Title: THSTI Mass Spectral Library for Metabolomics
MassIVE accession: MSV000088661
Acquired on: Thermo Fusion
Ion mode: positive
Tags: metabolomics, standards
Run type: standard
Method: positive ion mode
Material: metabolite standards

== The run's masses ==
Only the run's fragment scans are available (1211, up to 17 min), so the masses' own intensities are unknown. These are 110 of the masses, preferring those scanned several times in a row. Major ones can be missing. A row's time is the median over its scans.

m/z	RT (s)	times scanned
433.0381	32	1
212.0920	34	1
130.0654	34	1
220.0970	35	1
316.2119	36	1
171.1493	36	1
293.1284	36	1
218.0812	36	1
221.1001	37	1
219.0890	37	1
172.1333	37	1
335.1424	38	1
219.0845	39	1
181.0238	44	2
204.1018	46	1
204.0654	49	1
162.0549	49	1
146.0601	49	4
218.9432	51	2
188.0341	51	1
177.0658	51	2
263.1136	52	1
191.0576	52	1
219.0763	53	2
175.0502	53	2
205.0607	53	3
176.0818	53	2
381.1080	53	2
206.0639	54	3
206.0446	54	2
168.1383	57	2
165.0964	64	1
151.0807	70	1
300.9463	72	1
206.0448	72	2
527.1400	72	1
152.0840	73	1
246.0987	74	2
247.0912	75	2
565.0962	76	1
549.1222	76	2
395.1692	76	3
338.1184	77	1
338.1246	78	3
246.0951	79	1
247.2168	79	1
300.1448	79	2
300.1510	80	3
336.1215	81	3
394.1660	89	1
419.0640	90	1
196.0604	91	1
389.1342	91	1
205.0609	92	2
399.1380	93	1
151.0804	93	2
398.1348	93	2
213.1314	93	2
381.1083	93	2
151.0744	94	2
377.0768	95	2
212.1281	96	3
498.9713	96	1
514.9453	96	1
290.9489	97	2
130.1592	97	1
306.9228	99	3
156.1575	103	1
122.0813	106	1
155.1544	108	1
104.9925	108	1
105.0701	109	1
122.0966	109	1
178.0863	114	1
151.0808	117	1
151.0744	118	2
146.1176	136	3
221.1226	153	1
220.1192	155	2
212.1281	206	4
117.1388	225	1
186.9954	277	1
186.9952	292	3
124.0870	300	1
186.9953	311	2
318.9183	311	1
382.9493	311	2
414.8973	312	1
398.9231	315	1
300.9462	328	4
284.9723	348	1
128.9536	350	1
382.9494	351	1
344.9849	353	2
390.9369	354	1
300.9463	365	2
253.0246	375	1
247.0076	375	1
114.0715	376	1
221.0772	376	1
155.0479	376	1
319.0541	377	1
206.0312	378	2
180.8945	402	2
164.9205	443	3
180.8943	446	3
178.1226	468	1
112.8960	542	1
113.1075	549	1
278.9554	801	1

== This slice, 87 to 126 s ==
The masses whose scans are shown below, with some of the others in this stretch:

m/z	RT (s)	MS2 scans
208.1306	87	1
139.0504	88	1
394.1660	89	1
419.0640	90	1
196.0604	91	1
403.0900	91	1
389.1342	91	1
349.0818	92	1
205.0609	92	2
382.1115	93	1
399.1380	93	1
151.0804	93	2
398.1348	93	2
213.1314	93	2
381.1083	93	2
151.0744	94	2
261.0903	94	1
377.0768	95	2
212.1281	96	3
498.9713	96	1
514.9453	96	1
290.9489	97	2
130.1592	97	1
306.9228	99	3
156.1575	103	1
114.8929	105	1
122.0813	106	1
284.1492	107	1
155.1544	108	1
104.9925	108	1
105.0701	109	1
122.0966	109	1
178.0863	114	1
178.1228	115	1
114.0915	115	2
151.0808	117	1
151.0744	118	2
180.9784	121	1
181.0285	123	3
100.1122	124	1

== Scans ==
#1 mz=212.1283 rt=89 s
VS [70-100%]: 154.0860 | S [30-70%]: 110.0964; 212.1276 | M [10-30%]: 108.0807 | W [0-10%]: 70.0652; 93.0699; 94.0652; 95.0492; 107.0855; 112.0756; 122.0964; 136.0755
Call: Ion C11H18NO3+, likely [M+H]+ of C11H17NO3; structure open.
Peaks:
- 212.1276 = C11H18NO3+ precursor
- 154.0860 = C8H12NO2+
- 136.0755 = C8H10NO+
- 112.0756 = C6H10NO+
- 110.0964 = C7H12N+
- 108.0807 = C7H10N+

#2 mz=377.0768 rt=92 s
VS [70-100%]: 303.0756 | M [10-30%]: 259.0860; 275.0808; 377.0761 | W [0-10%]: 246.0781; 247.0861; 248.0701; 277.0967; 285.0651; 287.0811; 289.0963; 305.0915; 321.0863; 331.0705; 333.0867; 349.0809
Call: Ion C20H13N2O6+, likely [M+H]+ of C20H12N2O6; structure open.
Peaks:
- 377.0761 = C20H13N2O6+ precursor
- 349.0809 = C19H13N2O5+
- 331.0705 = C19H11N2O4+
- 321.0863 = C18H13N2O4+
- 305.0915 = C18H13N2O3+
- 303.0756 = C18H11N2O3+
- 287.0811 = C18H11N2O2+
- 275.0808 = C17H11N2O2+
- 259.0860 = C17H11N2O+
- 247.0861 = C16H11N2O+

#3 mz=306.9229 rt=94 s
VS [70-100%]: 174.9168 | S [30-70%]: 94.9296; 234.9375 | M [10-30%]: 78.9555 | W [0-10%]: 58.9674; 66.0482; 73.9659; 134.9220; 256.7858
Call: Reads as inorganic or metal-containing ion.

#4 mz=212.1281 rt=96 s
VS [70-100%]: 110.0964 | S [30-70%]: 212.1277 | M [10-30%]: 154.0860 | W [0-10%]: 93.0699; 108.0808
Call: The ion is C11H18NO3+.
Peaks:
- 212.1277 = C11H18NO3+ precursor
- 154.0860 = C8H12NO2+
- 110.0964 = C7H12N+
- 108.0808 = C7H10N+

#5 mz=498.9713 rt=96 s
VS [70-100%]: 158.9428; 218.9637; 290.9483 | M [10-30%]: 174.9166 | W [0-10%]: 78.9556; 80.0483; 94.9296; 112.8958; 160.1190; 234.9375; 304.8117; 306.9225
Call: Reads as inorganic or metal-containing ion.

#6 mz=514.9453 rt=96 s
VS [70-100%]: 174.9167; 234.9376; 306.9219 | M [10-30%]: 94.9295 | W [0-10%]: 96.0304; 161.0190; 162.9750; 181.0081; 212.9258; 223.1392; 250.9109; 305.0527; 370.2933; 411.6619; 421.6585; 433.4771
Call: Reads as inorganic or metal-containing ion.

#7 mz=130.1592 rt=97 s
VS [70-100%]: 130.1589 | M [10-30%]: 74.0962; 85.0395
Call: The ion is C8H20N+. May be an in-source fragment.
Peaks:
- 130.1589 = C8H20N+ precursor
- 74.0962 = C4H12N+

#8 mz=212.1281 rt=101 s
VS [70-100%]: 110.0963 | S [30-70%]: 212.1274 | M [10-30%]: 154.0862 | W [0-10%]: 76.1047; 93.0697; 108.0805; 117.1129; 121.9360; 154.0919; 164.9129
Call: The ion is C11H18NO3+.
Peaks:
- 212.1274 = C11H18NO3+ precursor
- 154.0862 = C8H12NO2+
- 110.0963 = C7H12N+
- 108.0805 = C7H10N+
- 93.0697 = C7H9+

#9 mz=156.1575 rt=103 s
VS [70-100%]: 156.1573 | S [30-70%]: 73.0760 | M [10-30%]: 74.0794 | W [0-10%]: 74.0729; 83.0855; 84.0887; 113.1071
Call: The ion is C9H19N2+. The selected precursor is its M+1 isotope peak.

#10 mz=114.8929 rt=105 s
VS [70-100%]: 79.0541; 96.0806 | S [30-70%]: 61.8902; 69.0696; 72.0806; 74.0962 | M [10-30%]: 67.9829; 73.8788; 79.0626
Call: No annotation.

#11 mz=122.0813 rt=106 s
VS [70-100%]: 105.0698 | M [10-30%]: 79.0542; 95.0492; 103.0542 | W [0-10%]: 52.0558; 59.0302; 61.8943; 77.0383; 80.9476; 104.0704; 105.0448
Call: Tentative composition C4H12NO3+. Some main peaks are unassigned, so the spectrum may be mixed.

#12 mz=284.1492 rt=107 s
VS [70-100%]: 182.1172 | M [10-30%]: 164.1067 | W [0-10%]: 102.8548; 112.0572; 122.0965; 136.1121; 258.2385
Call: Tentative composition C14H22NO5+.
Structure candidates for C14H23NO6 [M+H-H2O]+, most likely first:
- COC(=O)C1CC(C(=O)O)OC1C(CC(C)C)NC(C)=O 20%
- not listed 80%
Peaks:
- 182.1172 = C10H16NO2+
- 164.1067 = C10H14NO+
- 136.1121 = C9H14N+
- 122.0965 = C8H12N+

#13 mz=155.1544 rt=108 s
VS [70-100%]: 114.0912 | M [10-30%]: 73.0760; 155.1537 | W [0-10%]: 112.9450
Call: Ion C9H19N2+, likely [M+H]+ of C9H18N2; structure open. Some main peaks are unassigned, so the spectrum may be mixed.

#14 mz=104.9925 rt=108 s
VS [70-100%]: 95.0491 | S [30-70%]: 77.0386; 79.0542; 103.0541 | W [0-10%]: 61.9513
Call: Not annotated.

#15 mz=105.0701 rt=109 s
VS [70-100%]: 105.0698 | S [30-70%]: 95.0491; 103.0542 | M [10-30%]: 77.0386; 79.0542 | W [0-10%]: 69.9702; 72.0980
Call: The ion is C8H9+.

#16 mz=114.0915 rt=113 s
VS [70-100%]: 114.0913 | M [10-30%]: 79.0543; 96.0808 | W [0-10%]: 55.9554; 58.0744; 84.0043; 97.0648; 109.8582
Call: The ion is C6H12NO+.
Peaks:
- 114.0913 = C6H12NO+ precursor
- 97.0648 = C6H9O+
- 96.0808 = C6H10N+
- 79.0543 = C6H7+

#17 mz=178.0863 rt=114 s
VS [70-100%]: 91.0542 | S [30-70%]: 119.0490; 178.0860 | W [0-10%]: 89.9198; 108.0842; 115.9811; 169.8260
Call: The ion is C10H12NO2+.
Peaks:
- 178.0860 = C10H12NO2+ precursor
- 119.0490 = C8H7O+
- 91.0542 = C7H7+

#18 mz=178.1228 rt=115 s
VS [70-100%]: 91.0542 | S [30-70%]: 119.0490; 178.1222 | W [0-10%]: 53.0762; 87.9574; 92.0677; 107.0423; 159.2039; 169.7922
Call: The ion is C11H16NO+.
Peaks:
- 178.1222 = C11H16NO+ precursor
- 119.0490 = C8H7O+
- 91.0542 = C7H7+

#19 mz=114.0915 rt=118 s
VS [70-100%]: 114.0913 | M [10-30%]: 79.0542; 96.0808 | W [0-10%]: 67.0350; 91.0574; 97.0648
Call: The ion is C6H12NO+.
Peaks:
- 114.0913 = C6H12NO+ precursor
- 97.0648 = C6H9O+
- 96.0808 = C6H10N+
- 79.0542 = C6H7+

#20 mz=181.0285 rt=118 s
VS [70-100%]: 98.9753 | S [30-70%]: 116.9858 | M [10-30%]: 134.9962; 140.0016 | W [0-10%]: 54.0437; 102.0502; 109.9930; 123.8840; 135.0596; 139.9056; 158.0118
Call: Probably not a sample metabolite as such: calcium adduct ion, CaC6H9N2O2+.

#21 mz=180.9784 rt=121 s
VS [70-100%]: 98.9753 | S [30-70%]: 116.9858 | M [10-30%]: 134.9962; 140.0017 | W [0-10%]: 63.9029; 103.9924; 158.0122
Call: Reads as inorganic or metal-containing ion.

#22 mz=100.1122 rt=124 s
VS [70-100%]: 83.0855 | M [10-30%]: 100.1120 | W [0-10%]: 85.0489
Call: The ion is C6H14N+. This scan alone may not settle the call.
Peaks:
- 100.1120 = C6H14N+ precursor
- 83.0855 = C6H11+

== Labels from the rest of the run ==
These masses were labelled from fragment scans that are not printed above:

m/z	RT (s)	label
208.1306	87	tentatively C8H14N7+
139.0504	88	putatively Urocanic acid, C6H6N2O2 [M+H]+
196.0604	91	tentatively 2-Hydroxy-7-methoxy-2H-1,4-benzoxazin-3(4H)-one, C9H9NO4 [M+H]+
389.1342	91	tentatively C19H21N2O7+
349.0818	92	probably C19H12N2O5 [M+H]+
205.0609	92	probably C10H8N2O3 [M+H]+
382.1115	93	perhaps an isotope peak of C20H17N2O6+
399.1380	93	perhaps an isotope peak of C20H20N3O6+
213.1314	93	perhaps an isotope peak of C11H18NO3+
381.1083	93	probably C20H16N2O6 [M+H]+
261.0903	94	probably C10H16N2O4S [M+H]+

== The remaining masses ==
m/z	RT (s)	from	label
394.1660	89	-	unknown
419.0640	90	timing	probably [M+K]+ of the molecule that gives 381.1083 (C20H16N2O6)
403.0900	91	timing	probably [M+Na]+ of the molecule that gives 381.1083 (C20H16N2O6)
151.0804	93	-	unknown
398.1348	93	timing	probably [M+NH4]+ of the molecule that gives 381.1083 (C20H16N2O6)
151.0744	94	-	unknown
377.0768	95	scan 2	probably C20H12N2O6 [M+H]+
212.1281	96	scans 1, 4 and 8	probably C11H17NO3 [M+H]+
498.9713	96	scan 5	probably an inorganic or metal-containing ion
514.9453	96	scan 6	probably an inorganic or metal-containing ion
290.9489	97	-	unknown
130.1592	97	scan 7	probably C8H20N+
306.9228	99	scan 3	probably an inorganic or metal-containing ion
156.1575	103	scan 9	perhaps an isotope peak of C9H19N2+
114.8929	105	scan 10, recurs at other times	unknown (perhaps background, or a peak's tail)
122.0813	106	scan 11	tentatively C4H12NO3+ (the spectrum may be mixed)
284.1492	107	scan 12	tentatively C14H22NO5+
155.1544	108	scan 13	probably C9H18N2 [M+H]+ (the spectrum may be mixed)
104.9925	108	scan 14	unknown
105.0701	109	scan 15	probably C8H9+
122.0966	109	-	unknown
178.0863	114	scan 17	C10H12NO2+
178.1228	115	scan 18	C11H16NO+
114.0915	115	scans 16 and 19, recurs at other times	C6H12NO+ (perhaps background, or a peak's tail)
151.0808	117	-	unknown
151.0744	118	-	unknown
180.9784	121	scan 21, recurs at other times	probably an inorganic or metal-containing ion (perhaps background, or a peak's tail)
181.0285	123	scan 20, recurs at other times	probably a calcium adduct ion (perhaps background, or a peak's tail)
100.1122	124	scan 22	probably C6H14N+

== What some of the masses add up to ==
- At 93 s, 4 masses probably come from one molecule, C20H16N2O6: 381.1083 [M+H]+, 403.0900 [M+Na]+, 398.1348 [M+NH4]+ and 419.0640 [M+K]+.